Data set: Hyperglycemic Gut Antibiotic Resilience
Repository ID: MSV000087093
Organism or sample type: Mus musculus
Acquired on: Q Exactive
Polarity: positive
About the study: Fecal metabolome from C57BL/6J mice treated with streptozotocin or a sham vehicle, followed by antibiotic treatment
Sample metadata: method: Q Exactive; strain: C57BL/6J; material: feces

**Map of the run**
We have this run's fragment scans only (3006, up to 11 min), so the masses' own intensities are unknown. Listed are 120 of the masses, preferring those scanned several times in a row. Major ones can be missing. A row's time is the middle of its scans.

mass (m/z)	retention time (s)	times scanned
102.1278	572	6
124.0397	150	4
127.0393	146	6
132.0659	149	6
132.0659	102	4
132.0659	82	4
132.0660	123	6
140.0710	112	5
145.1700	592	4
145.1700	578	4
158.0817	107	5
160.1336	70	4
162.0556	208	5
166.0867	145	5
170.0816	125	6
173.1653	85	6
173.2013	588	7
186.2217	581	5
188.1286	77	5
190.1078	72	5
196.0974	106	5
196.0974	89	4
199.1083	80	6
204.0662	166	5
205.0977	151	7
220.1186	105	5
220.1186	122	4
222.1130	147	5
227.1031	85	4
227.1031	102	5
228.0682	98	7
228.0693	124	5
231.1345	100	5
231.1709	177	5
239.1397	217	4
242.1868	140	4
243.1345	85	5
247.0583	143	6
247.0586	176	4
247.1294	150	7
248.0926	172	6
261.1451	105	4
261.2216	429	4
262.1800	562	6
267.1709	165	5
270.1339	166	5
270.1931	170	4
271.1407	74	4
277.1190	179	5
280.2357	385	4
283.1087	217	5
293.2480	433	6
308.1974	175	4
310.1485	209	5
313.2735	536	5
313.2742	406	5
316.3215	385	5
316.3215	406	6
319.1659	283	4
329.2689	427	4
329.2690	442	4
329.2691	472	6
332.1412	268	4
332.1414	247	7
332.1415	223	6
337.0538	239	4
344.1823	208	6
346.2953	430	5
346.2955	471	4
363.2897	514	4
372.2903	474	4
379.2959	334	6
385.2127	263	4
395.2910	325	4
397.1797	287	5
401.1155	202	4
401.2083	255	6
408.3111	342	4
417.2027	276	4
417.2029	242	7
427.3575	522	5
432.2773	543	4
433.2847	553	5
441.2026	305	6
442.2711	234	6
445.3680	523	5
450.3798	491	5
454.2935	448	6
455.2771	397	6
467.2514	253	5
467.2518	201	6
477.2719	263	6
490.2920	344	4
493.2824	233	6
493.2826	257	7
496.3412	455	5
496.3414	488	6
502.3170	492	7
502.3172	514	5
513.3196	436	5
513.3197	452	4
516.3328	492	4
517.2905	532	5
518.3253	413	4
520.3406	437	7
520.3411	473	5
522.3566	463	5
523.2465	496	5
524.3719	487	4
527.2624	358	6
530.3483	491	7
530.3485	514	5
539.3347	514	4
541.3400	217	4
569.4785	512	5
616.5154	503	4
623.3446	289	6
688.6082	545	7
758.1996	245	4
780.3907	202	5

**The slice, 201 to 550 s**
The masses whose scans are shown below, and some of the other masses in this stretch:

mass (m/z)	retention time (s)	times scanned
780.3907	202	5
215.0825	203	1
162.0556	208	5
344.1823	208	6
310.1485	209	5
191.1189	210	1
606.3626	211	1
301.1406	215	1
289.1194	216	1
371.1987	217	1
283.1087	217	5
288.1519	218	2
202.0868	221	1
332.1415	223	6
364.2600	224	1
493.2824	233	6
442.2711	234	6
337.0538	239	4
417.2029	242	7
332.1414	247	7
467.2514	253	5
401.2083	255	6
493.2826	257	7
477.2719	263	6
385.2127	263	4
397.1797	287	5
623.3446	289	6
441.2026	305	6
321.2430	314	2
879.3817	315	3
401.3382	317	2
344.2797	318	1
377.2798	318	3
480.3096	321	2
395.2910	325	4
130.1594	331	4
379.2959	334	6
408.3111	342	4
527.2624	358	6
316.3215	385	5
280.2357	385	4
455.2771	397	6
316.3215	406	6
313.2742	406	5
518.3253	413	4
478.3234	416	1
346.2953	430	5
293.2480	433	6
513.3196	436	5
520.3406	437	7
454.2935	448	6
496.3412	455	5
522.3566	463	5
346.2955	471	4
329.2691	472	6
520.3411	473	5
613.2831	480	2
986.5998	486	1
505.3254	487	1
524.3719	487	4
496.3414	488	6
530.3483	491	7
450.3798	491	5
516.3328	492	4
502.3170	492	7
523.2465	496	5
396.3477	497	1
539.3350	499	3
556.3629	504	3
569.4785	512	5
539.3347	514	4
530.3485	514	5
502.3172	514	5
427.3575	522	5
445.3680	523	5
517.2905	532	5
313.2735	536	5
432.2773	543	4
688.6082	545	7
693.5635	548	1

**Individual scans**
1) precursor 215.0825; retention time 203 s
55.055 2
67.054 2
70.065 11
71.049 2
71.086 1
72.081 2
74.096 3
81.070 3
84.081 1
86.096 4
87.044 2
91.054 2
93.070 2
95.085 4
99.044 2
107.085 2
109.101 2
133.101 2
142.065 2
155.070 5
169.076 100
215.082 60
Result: Likely formula C12H10N2O2 ([M+H]+, ion C12H11N2O2+).
Assigned peaks:
- 169.076 = C11H9N2+ (loss of CH2O2)
- 215.082 = precursor
Possible structures for C12H10N2O2 [M+H]+ (probability):
- 4,9-dihydro-3H-pyrido[3,4-b]indole-3-carboxylic acid, O=C(O)C1Cc2c([nH]c3ccccc23)C=N1 18%
- O=C(O)C1=C2N=c3ccccc3=C2CCN1 (in silico) 3%
- not listed 79%

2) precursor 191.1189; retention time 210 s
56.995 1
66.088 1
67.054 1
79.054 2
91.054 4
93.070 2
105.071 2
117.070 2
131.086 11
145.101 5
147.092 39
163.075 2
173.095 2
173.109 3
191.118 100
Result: Ion formula probably C11H15N2O+.
Assigned peaks:
- 79.054 = C6H7+ (loss of C5H8N2O)
- 91.054 = C7H7+ (loss of C4H8N2O)
- 93.070 = C7H9+ (loss of C4H6N2O)
- 105.071 = C8H9+ (loss of C3H6N2O)
- 117.070 = C9H9+ (loss of C2H6N2O)
- 131.086 = C10H11+ (loss of CH4N2O)
- 147.092 = C9H11N2+ (loss of C2H4O)
- 191.118 = precursor

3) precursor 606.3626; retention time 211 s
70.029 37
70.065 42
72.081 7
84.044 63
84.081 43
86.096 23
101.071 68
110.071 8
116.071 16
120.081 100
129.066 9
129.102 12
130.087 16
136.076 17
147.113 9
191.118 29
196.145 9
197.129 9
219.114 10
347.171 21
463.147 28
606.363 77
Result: Likely formula C29H47N7O7 ([M+H]+, ion C29H48N7O7+). Class: Polypeptides.
Assigned peaks:
- 70.029 = C3H4NO+
- 70.065 = C4H8N+
- 72.081 = C4H10N+
- 84.044 = C4H6NO+
- 84.081 = C5H10N+
- 86.096 = C5H12N+
- 101.071 = C4H9N2O+
- 110.071 = C5H8N3+
- 116.071 = C5H10NO2+
- 120.081 = C8H10N+
- 129.066 = C5H9N2O2+
- 129.102 = C6H13N2O+
- 130.087 = C6H12NO2+
- 136.076 = C8H10NO+
- 147.113 = C6H15N2O2+
- 191.118 = C11H15N2O+
- 196.145 = C10H18N3O+
- 197.129 = C10H17N2O2+
- 219.114 = C12H15N2O2+
- 347.171 = C17H23N4O4+
- 606.363 = precursor
Possible structures for C29H47N7O7 [M+H]+ (probability):
- CCC(C)C(NC(=O)C(CCC(N)=O)NC(=O)C(Cc1ccccc1)NC(=O)C(C)N)C(=O)NC(CCCCN)C(=O)O (in silico) 12%
- not listed 88%

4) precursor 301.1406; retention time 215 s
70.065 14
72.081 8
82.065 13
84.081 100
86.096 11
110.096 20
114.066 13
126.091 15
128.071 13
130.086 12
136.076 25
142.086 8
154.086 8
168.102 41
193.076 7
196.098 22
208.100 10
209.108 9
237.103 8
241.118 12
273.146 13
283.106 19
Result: The ion is C13H21N2O6+. Another ion of the same compound would help confirm this.
Assigned peaks:
- 70.065 = C4H8N+
- 72.081 = C4H10N+
- 82.065 = C5H8N+
- 84.081 = C5H10N+
- 86.096 = C5H12N+
- 110.096 = C7H12N+ (loss of C6H9NO6)
- 126.091 = C7H12NO+ (loss of C6H9NO5)
- 128.071 = C6H10NO2+ (loss of C7H11NO4)
- 130.086 = C6H12NO2+ (loss of C7H9NO4)
- 136.076 = C8H10NO+ (loss of C5H11NO5)
- 142.086 = C7H12NO2+ (loss of C6H9NO4)
- 154.086 = C8H12NO2+ (loss of C5H9NO4)
- 168.102 = C9H14NO2+ (loss of C4H7NO4)
- 196.098 = C10H14NO3+ (loss of C3H7NO3)
- 241.118 = C11H17N2O4+ (loss of C2H4O2)
- 273.146 = C12H21N2O5+ (loss of CO)
- 283.106 = C13H17NO6+•

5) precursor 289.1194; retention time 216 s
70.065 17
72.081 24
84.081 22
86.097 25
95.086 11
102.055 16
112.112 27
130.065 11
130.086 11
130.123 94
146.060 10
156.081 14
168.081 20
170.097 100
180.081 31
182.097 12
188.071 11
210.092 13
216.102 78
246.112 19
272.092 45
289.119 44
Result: Likely formula C15H16N2O4 ([M+H]+, ion C15H17N2O4+).
Assigned peaks:
- 70.065 = C4H8N+
- 72.081 = C4H10N+
- 84.081 = C5H10N+
- 86.097 = C5H12N+
- 95.086 = C7H11+ (loss of C8H6N2O4)
- 102.055 = C4H8NO2+ (loss of C11H9NO2)
- 130.065 = C9H8N+ (loss of C6H9NO4)
- 130.086 = C6H12NO2+ (loss of C9H5NO2)
- 146.060 = C9H8NO+ (loss of C6H9NO3)
- 156.081 = C11H10N+ (loss of C4H7NO4)
- 168.081 = C12H10N+ (loss of C3H7NO4)
- 170.097 = C12H12N+ (loss of C3H5NO4)
- 180.081 = C13H10N+ (loss of C2H7NO4)
- 182.097 = C13H12N+ (loss of C2H5NO4)
- 188.071 = C11H10NO2+ (loss of C4H7NO2)
- 210.092 = C14H12NO+ (loss of CH5NO3)
- 216.102 = C13H14NO2+ (loss of C2H3NO2)
- 246.112 = C14H16NO3+ (loss of HNCO)
- 272.092 = C15H14NO4+ (loss of NH3)
- 289.119 = precursor
Possible structures for C15H16N2O4 [M+H]+ (probability):
- O=C(O)CCC1NC(C(=O)O)Cc2c1[nH]c1ccccc21 48%
- O=C(O)CCC1(C(=O)O)NCCc2c1[nH]c1ccccc21 6%
- not listed 46%

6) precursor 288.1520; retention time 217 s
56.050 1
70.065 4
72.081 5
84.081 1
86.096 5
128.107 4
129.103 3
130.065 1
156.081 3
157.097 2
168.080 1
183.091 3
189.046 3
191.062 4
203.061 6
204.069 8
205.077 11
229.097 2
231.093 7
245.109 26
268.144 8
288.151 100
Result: The ion is C16H19FN3O+. May be an in-source fragment.
Assigned peaks:
- 56.050 = C3H6N+
- 70.065 = C4H8N+
- 72.081 = C4H10N+
- 84.081 = C5H10N+
- 86.096 = C5H12N+
- 128.107 = C7H14NO+ (loss of C9H5FN2)
- 129.103 = C6H13N2O+ (loss of C10H6FN)
- 130.065 = C9H8N+ (loss of C7H11FN2O)
- 156.081 = C11H10N+ (loss of C5H9FN2O)
- 168.080 = C12H10N+ (loss of C4H9FN2O)
- 183.091 = C12H11N2+ (loss of C4H8FNO)
- 189.046 = C10H6FN2O+ (loss of C6H13N)
- 191.062 = C10H8FN2O+ (loss of C6H11N)
- 203.061 = C11H8FN2O+ (loss of C5H11N)
- 204.069 = C11H9FN2O+•
- 205.077 = C11H10FN2O+ (loss of C5H9N)
- 231.093 = C13H12FN2O+ (loss of C3H7N)
- 245.109 = C14H14FN2O+ (loss of C2H5N)
- 268.144 = C16H18N3O+ (loss of HF)
- 288.151 = precursor

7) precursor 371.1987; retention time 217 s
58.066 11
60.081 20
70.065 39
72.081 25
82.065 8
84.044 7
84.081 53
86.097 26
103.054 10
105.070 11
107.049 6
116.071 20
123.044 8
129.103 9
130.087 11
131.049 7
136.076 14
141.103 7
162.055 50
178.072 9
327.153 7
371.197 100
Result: Likely formula C21H27N2O4 ([M]+, ion C21H27N2O4+).
Assigned peaks:
- 58.066 = C3H8N+
- 60.081 = C3H10N+
- 70.065 = C4H8N+
- 72.081 = C4H10N+
- 82.065 = C5H8N+
- 84.044 = C4H6NO+
- 84.081 = C5H10N+
- 86.097 = C5H12N+
- 103.054 = C8H7+
- 105.070 = C8H9+
- 107.049 = C7H7O+
- 116.071 = C5H10NO2+
- 123.044 = C7H7O2+
- 129.103 = C6H13N2O+
- 130.087 = C6H12NO2+
- 131.049 = C9H7O+
- 136.076 = C8H10NO+
- 141.103 = C7H13N2O+
- 162.055 = C9H8NO2+
- 371.197 = precursor
Possible structures for C21H27N2O4 [M]+ (probability):
- C[N+](C)(C)C(Cc1ccccc1)C(=O)NC(Cc1ccc(O)cc1)C(=O)O (in silico) 19%
- not listed 81%

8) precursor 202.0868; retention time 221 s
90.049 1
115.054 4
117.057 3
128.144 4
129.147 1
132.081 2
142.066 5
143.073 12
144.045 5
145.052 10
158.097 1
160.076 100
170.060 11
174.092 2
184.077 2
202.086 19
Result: The ion is C12H12NO2+. Class: Indoles and derivatives.
Assigned peaks:
- 142.066 = C10H8N+ (loss of C2H4O2)
- 143.073 = C10H9N+•
- 144.045 = C9H6NO+ (loss of C3H6O)
- 160.076 = C10H10NO+ (loss of C2H2O)
- 170.060 = C11H8NO+ (loss of CH4O)
- 202.086 = precursor

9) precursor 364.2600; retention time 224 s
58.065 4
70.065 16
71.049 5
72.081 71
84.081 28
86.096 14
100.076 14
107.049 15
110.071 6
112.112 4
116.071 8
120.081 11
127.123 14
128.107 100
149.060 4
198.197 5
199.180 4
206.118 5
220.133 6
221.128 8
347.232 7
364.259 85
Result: Ion formula probably C20H34N3O3+.
Assigned peaks:
- 58.065 = C3H8N+
- 70.065 = C4H8N+
- 71.049 = C4H7O+
- 72.081 = C4H10N+
- 84.081 = C5H10N+
- 86.096 = C5H12N+
- 100.076 = C5H10NO+
- 107.049 = C7H7O+
- 110.071 = C5H8N3+
- 112.112 = C7H14N+
- 116.071 = C5H10NO2+
- 120.081 = C8H10N+
- 127.123 = C7H15N2+
- 128.107 = C7H14NO+
- 149.060 = C9H9O2+
- 198.197 = C11H24N3+ (loss of C9H10O3)
- 206.118 = C12H16NO2+ (loss of C8H18N2O)
- 220.133 = C13H18NO2+ (loss of C7H16N2O)
- 221.128 = C12H17N2O2+ (loss of C8H17NO)
- 347.232 = C20H31N2O3+ (loss of NH3)
- 364.259 = precursor

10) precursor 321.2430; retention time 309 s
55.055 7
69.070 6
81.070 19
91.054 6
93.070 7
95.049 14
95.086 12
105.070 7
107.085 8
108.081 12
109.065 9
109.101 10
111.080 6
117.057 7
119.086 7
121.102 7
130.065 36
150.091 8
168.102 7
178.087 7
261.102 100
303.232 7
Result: The ion is C20H33O3+. Some main peaks are unassigned, so the spectrum may be mixed.

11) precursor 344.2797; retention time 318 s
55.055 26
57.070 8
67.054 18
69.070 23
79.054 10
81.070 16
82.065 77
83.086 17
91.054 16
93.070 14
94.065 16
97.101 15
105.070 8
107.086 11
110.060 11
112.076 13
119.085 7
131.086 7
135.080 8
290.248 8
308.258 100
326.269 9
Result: The ion is C19H38NO4+.
Assigned peaks:
- 55.055 = C4H7+
- 57.070 = C4H9+
- 67.054 = C5H7+
- 69.070 = C5H9+
- 79.054 = C6H7+
- 81.070 = C6H9+
- 82.065 = C5H8N+
- 83.086 = C6H11+
- 91.054 = C7H7+
- 93.070 = C7H9+
- 94.065 = C6H8N+
- 97.101 = C7H13+
- 105.070 = C8H9+
- 107.086 = C8H11+
- 110.060 = C6H8NO+
- 112.076 = C6H10NO+
- 119.085 = C9H11+
- 131.086 = C10H11+
- 135.080 = C9H11O+
- 290.248 = C19H32NO+ (loss of 3 H2O)
- 308.258 = C19H34NO2+ (loss of 2 H2O)
- 326.269 = C19H36NO3+ (loss of H2O)

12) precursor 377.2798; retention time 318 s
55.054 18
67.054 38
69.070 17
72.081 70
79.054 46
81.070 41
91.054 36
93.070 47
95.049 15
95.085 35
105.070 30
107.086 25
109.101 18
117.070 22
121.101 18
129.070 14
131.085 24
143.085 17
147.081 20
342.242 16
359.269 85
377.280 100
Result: The ion is C22H37N2O3+.
Assigned peaks:
- 55.054 = C4H7+
- 67.054 = C5H7+
- 69.070 = C5H9+
- 72.081 = C4H10N+
- 79.054 = C6H7+
- 81.070 = C6H9+
- 91.054 = C7H7+
- 93.070 = C7H9+
- 95.049 = C6H7O+
- 95.085 = C7H11+
- 105.070 = C8H9+
- 107.086 = C8H11+
- 109.101 = C8H13+
- 117.070 = C9H9+
- 121.101 = C9H13+
- 129.070 = C10H9+
- 131.085 = C10H11+
- 143.085 = C11H11+
- 147.081 = C10H11O+
- 342.242 = C22H32NO2+ (loss of H2O + NH3)
- 359.269 = C22H35N2O2+ (loss of H2O)
- 377.280 = precursor

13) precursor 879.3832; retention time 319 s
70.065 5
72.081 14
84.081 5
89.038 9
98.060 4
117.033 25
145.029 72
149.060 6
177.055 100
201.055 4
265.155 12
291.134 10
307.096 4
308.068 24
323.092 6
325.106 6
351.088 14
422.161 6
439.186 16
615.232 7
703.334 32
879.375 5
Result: Likely formula C48H54N4O12 ([M+H]+, ion C48H55N4O12+).
Assigned peaks:
- 70.065 = C4H8N+
- 72.081 = C4H10N+
- 84.081 = C5H10N+
- 89.038 = C7H5+
- 98.060 = C5H8NO+
- 117.033 = C8H5O+
- 145.029 = C9H5O2+
- 149.060 = C9H9O2+
- 177.055 = C10H9O3+
- 201.055 = C12H9O3+
- 265.155 = C14H21N2O3+
- 291.134 = C15H19N2O4+
- 307.096 = C19H15O4+
- 308.068 = C16H10N3O4+
- 325.106 = C19H17O5+
- 422.161 = C24H24NO6+
- 439.186 = C24H27N2O6+
- 703.334 = C38H47N4O9+ (loss of C10H8O3)
- 879.375 = precursor
Possible structures for C48H54N4O12 [M+H]+ (probability):
- COc1cc(C=CC(=O)NCCCCNC(=O)C=Cc2cc(OC)c3c(c2)C(C(=O)NCCCCNC(=O)C=Cc2ccc(O)c(OC)c2)C(c2ccc(O)c(OC)c2)O3)ccc1O (in silico) 14%
- not listed 86%

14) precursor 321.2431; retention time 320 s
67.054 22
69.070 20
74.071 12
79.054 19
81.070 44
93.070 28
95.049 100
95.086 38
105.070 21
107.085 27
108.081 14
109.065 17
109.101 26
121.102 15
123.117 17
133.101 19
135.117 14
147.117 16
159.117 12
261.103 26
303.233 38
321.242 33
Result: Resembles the [M+H]+ spectrum of FA 18:3 methyl ester (m/z 293.2475); the precursor differs by +CO. Likely C20H32O3, observed as [M+H]+. Treat the relationship as a lead only.
Assigned peaks:
- 67.054 = C5H7+
- 69.070 = C5H9+
- 79.054 = C6H7+
- 81.070 = C6H9+
- 93.070 = C7H9+
- 95.049 = C6H7O+
- 95.086 = C7H11+
- 105.070 = C8H9+
- 107.085 = C8H11+
- 109.065 = C7H9O+
- 109.101 = C8H13+
- 121.102 = C9H13+
- 123.117 = C9H15+ (loss of C11H18O3)
- 133.101 = C10H13+ (loss of C10H20O3)
- 135.117 = C10H15+ (loss of C10H18O3)
- 147.117 = C11H15+ (loss of C9H18O3)
- 159.117 = C12H15+ (loss of C8H18O3)
- 321.242 = precursor

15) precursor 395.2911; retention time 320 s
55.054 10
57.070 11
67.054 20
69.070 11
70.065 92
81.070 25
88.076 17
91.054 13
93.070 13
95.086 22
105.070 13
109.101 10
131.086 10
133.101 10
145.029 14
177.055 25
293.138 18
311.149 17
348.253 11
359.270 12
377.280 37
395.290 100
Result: Ion formula probably C22H39N2O4+.
Assigned peaks:
- 55.054 = C4H7+
- 57.070 = C4H9+
- 67.054 = C5H7+
- 69.070 = C5H9+
- 70.065 = C4H8N+
- 81.070 = C6H9+
- 88.076 = C4H10NO+
- 91.054 = C7H7+
- 93.070 = C7H9+
- 95.086 = C7H11+
- 105.070 = C8H9+
- 109.101 = C8H13+
- 131.086 = C10H11+
- 133.101 = C10H13+
- 145.029 = C9H5O2+
- 177.055 = C10H9O3+
- 348.253 = C21H34NO3+ (loss of CH5NO)
- 359.270 = C22H35N2O2+ (loss of 2 H2O)
- 377.280 = C22H37N2O3+ (loss of H2O)
- 395.290 = precursor

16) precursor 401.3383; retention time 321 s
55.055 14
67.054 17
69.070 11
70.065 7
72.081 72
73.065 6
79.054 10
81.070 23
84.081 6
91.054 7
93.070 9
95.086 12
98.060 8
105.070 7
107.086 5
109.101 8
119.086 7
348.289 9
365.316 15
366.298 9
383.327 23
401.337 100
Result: Likely formula C22H44N2O4 ([M+H]+, ion C22H45N2O4+).
Assigned peaks:
- 55.055 = C4H7+
- 67.054 = C5H7+
- 69.070 = C5H9+
- 70.065 = C4H8N+
- 72.081 = C4H10N+
- 73.065 = C4H9O+
- 79.054 = C6H7+
- 81.070 = C6H9+
- 84.081 = C5H10N+
- 91.054 = C7H7+
- 93.070 = C7H9+
- 95.086 = C7H11+
- 98.060 = C5H8NO+
- 105.070 = C8H9+
- 107.086 = C8H11+
- 109.101 = C8H13+
- 119.086 = C9H11+
- 348.289 = C22H38NO2+ (loss of 2 H2O + NH3)
- 365.316 = C22H41N2O2+ (loss of 2 H2O)
- 383.327 = C22H43N2O3+ (loss of H2O)
- 401.337 = precursor

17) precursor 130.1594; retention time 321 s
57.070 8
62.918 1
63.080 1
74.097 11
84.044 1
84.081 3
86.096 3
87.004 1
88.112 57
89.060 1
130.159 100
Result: The ion is C8H20N+. Class: Organonitrogen compounds.
Assigned peaks:
- 57.070 = C4H9+ (loss of C4H11N)
- 74.097 = C4H12N+ (loss of C4H8)
- 86.096 = C5H12N+ (loss of C3H8)
- 88.112 = C5H14N+ (loss of C3H6)
- 130.159 = precursor

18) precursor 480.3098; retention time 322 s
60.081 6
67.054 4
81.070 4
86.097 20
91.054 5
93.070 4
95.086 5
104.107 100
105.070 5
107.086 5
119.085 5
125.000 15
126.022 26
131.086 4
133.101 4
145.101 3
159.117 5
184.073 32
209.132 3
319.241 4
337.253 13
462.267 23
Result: lysophosphatidylcholine; LPC 15:1; C23H46NO7P; [M+H]+. Double-bond position and branching are not determined.
Assigned peaks:
- 60.081 = C3H10N+
- 81.070 = C6H9+
- 86.097 = C5H12N+
- 91.054 = C7H7+
- 95.086 = C7H11+
- 104.107 = C5H14NO+
- 105.070 = C8H9+
- 107.086 = C8H11+
- 119.085 = C9H11+
- 125.000 = C2H6O4P+
- 131.086 = C10H11+
- 159.117 = C12H15+
- 184.073 = C5H15NO4P+
- 319.241 = C17H36O3P+ (loss of C6H11NO4)

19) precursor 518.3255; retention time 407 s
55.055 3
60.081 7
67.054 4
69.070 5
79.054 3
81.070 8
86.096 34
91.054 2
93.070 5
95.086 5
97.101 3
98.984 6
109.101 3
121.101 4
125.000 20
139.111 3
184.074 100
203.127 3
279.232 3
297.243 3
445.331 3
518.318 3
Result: Likely formula C26H48NO7P ([M+H]+, ion C26H49NO7P+). Class: Glycerophospholipids.
Assigned peaks:
- 60.081 = C3H10N+
- 67.054 = C5H7+
- 69.070 = C5H9+
- 81.070 = C6H9+
- 86.096 = C5H12N+
- 93.070 = C7H9+
- 95.086 = C7H11+
- 98.984 = H4O4P+
- 125.000 = C2H6O4P+
- 184.074 = C5H15NO4P+
- 518.318 = precursor

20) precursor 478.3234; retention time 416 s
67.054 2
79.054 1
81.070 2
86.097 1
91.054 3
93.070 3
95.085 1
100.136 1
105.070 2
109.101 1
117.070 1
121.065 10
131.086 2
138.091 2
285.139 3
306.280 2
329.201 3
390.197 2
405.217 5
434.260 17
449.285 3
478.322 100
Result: [M+H]+ of C33H39N3; best candidate, uncertain: CCN=C1C=CC(=C(c2ccc(N(CC)CC)cc2)c2ccc(N(CC)CC)cc2)c2ccccc21.
Assigned peaks:
- 67.054 = C5H7+
- 79.054 = C6H7+
- 81.070 = C6H9+
- 86.097 = C5H12N+
- 91.054 = C7H7+
- 93.070 = C7H9+
- 95.085 = C7H11+
- 105.070 = C8H9+
- 109.101 = C8H13+
- 117.070 = C9H9+
- 131.086 = C10H11+
- 285.139 = C20H17N2+ (loss of C13H23N)
- 329.201 = C23H25N2+ (loss of C10H15N)
- 434.260 = C30H32N3+ (loss of C3H8)
- 478.322 = precursor
Possible structures for C33H39N3 [M+H]+ (probability):
- CCN=C1C=CC(=C(c2ccc(N(CC)CC)cc2)c2ccc(N(CC)CC)cc2)c2ccccc21 50%
- not listed 50%

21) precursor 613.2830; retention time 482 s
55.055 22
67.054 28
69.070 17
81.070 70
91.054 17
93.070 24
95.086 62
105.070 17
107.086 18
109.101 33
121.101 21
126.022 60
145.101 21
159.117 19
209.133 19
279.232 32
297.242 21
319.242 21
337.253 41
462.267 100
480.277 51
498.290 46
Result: Ion formula probably C26H49N2O10S2+.
Assigned peaks:
- 55.055 = C4H7+
- 67.054 = C5H7+
- 69.070 = C5H9+
- 81.070 = C6H9+
- 91.054 = C7H7+
- 93.070 = C7H9+
- 95.086 = C7H11+
- 105.070 = C8H9+
- 107.086 = C8H11+
- 109.101 = C8H13+
- 121.101 = C9H13+
- 126.022 = C2H8NO3S+
- 145.101 = C11H13+
- 159.117 = C12H15+
- 279.232 = C18H31O2+
- 297.242 = C18H33O3+
- 498.290 = C23H48NO6S2+ (loss of C3HNO4)

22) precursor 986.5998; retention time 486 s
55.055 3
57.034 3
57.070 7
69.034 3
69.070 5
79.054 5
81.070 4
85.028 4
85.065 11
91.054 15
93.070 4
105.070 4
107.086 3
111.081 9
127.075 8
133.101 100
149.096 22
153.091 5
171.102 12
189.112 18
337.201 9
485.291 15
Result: Likely CCCc1ccc(C2OC(C(O)CO)C3OC(c4ccc(CCC)cc4)OC(CCC)C3O2)cc1 (C29H40O6, [2M+NH4]+). Class: Benzene and substituted derivatives. Another ion of the same compound would help confirm this.
Assigned peaks:
- 57.070 = C4H9+
- 69.070 = C5H9+
- 79.054 = C6H7+
- 81.070 = C6H9+
- 85.028 = C4H5O2+
- 85.065 = C5H9O+
- 91.054 = C7H7+ benzyl/tropylium
- 105.070 = C8H9+
- 111.081 = C7H11O+
- 127.075 = C7H11O2+
- 133.101 = C10H13+
- 149.096 = C10H13O+
- 153.091 = C9H13O2+
- 171.102 = C9H15O3+
- 189.112 = C9H17O4+
- 337.201 = C19H29O5+
- 485.291 = C29H41O6+

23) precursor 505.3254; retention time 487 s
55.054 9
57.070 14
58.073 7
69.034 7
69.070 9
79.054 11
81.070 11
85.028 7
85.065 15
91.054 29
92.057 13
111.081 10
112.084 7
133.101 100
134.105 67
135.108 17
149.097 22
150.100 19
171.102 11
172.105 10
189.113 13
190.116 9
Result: Low-mass fragments fit 171.102 C9H15O3+, 149.097 C10H13O+, 133.101 C10H13+, 111.081 C7H11O+, 91.054 C7H7+, 85.065 C5H9O+, 85.028 C4H5O2+, 81.070 C6H9+, 79.054 C6H7+, 69.070 C5H9+, 69.034 C4H5O+, 57.070 C4H9+, 55.054 C4H7+. Commonly read as 91.054 (benzyl or tropylium), though other structures fit. Formula: undetermined. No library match.

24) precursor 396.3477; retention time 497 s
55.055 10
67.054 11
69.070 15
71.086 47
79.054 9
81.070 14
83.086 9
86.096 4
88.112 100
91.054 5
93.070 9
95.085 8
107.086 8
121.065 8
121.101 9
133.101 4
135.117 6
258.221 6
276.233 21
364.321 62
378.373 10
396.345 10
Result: Likely formula C24H45NO3 ([M+H]+, ion C24H46NO3+).
Assigned peaks:
- 55.055 = C4H7+
- 67.054 = C5H7+
- 69.070 = C5H9+
- 71.086 = C5H11+
- 79.054 = C6H7+
- 81.070 = C6H9+
- 83.086 = C6H11+
- 88.112 = C5H14N+
- 91.054 = C7H7+
- 93.070 = C7H9+
- 95.085 = C7H11+
- 107.086 = C8H11+
- 121.065 = C8H9O+
- 121.101 = C9H13+
- 133.101 = C10H13+
- 135.117 = C10H15+
- 364.321 = C23H42NO2+ (loss of CH4O)
- 396.345 = precursor

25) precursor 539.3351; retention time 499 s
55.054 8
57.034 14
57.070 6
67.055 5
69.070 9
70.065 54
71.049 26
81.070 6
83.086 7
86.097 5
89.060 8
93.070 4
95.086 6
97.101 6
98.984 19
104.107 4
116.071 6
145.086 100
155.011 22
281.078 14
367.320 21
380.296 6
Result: Low-mass fragments fit 145.086 C7H13O3+, 116.071 C5H10NO2+, 97.101 C7H13+, 95.086 C7H11+, 89.060 C4H9O2+, 83.086 C6H11+, 81.070 C6H9+, 71.049 C4H7O+, 70.065 C4H8N+, 69.070 C5H9+, 57.070 C4H9+, 57.034 C3H5O+, 55.054 C4H7+. Commonly read as 70.065 (proline immonium), though other structures fit. Formula: undetermined. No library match.

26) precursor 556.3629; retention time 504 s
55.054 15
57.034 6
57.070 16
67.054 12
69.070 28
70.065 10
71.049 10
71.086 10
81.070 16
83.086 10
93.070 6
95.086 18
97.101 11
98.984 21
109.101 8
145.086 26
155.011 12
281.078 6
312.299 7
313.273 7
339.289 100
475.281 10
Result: Probably LPG 20:1, C26H51O9P, as [M+NH4]+.
Assigned peaks:
- 55.054 = C4H7+
- 57.034 = C3H5O+
- 57.070 = C4H9+
- 67.054 = C5H7+
- 69.070 = C5H9+
- 71.049 = C4H7O+
- 71.086 = C5H11+
- 81.070 = C6H9+
- 83.086 = C6H11+
- 93.070 = C7H9+
- 95.086 = C7H11+
- 97.101 = C7H13+
- 98.984 = H4O4P+
- 109.101 = C8H13+
- 145.086 = C7H13O3+
- 155.011 = C3H8O5P+
- 281.078 = C10H18O7P+
- 313.273 = C19H37O3+
- 339.289 = C21H39O3+
- 475.281 = C24H44O7P+

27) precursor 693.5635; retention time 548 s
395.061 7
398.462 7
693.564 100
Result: Ion formula probably C40H78NaO7+. Another ion of the same compound would help confirm this.

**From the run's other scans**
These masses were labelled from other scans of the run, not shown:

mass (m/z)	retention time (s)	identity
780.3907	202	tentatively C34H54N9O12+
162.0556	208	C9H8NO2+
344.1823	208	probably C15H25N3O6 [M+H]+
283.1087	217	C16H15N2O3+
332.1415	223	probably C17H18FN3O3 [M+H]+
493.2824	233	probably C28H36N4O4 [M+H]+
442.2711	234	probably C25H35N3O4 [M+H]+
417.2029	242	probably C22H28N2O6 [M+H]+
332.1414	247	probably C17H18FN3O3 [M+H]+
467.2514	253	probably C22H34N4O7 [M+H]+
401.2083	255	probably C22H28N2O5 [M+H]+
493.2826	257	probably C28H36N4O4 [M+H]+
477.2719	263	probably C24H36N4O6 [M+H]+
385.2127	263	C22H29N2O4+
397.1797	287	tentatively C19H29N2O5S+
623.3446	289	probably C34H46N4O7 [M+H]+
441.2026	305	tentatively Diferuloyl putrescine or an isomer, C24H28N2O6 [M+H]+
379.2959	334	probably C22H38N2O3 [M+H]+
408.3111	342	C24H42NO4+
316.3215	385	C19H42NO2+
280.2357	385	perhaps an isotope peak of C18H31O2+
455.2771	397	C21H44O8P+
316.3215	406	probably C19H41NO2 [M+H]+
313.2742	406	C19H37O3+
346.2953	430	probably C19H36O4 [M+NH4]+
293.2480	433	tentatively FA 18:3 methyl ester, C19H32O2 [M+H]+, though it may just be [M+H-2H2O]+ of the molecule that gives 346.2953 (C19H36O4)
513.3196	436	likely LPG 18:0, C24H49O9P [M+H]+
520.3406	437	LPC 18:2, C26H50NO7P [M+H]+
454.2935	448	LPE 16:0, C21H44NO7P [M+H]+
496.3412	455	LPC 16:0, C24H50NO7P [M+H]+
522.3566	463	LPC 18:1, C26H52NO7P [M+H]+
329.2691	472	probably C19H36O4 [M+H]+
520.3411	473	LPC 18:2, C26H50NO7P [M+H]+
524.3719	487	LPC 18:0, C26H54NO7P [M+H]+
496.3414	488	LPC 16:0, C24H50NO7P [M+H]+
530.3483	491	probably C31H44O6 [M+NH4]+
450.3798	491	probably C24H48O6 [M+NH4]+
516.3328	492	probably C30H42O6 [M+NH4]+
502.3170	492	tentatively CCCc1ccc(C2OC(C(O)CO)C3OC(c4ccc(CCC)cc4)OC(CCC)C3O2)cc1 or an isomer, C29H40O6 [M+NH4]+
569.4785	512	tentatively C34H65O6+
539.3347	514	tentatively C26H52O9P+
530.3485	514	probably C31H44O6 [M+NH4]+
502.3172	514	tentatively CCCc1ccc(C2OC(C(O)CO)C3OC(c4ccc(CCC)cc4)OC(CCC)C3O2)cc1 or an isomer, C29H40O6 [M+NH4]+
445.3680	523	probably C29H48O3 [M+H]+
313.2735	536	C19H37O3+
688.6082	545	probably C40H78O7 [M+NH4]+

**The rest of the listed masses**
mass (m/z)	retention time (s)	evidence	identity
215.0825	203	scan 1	probably C12H10N2O2 [M+H]+
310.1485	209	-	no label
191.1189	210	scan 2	tentatively C11H15N2O+
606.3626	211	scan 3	probably C29H47N7O7 [M+H]+
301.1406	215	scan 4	probably C13H21N2O6+
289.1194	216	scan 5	probably C15H16N2O4 [M+H]+
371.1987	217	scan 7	probably C21H27N2O4 [M]+
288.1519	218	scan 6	C16H19FN3O+
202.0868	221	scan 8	C12H12NO2+
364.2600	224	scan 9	tentatively C20H34N3O3+
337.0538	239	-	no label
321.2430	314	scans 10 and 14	probably C20H32O3 [M+H]+
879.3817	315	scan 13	probably C48H54N4O12 [M+H]+
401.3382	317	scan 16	probably C22H44N2O4 [M+H]+
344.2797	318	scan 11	C19H38NO4+
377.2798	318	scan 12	C22H37N2O3+
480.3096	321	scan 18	LPC 15:1, C23H46NO7P [M+H]+
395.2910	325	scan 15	tentatively C22H39N2O4+
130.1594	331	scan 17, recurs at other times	C8H20N+ (perhaps background, or a peak's tail)
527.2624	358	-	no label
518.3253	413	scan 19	probably C26H48NO7P [M+H]+
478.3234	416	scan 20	tentatively CCN=C1C=CC(=C(c2ccc(N(CC)CC)cc2)c2ccc(N(CC)CC)cc2)c2ccccc21, C33H39N3 [M+H]+, usually a lab contaminant
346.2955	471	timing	probably [M+NH4]+ of the molecule that gives 329.2691 (C19H36O4)
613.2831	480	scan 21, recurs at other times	tentatively C26H49N2O10S2+ (perhaps background, or a peak's tail)
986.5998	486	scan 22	likely CCCc1ccc(C2OC(C(O)CO)C3OC(c4ccc(CCC)cc4)OC(CCC)C3O2)cc1, C29H40O6 [2M+NH4]+
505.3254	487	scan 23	no label
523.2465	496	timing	probably [M+K]+ of the molecule that gives 502.3170 (C29H40O6)
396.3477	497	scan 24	probably C24H45NO3 [M+H]+
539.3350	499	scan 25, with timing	probably [M+H]+ of the molecule that gives 556.3629 (likely LPG 20:1)
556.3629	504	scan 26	likely LPG 20:1, C26H51O9P [M+NH4]+
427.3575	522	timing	probably [M+H-H2O]+ of the molecule that gives 445.3680 (C29H48O3)
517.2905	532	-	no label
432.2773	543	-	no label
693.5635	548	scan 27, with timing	probably [M+Na]+ of the molecule that gives 688.6082 (C40H78O7)

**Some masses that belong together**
- At 472 s, 2 masses probably come from one molecule, C19H36O4: 329.2691 [M+H]+ and 346.2955 [M+NH4]+.
- At 492 s, 2 masses probably come from one molecule, tentatively CCCc1ccc(C2OC(C(O)CO)C3OC(c4ccc(CCC)cc4)OC(CCC)C3O2)cc1 or an isomer (C29H40O6): 502.3170 [M+NH4]+ and 523.2465 [M+K]+.
- At 504 s, 2 masses probably come from one molecule, likely LPG 20:1 (C26H51O9P): 556.3629 [M+NH4]+ and 539.3350 [M+H]+.
- At 523 s, 2 masses probably come from one molecule, C29H48O3: 445.3680 [M+H]+ and 427.3575 [M+H-H2O]+.
- At 545 s, 2 masses probably come from one molecule, C40H78O7: 688.6082 [M+NH4]+ and 693.5635 [M+Na]+.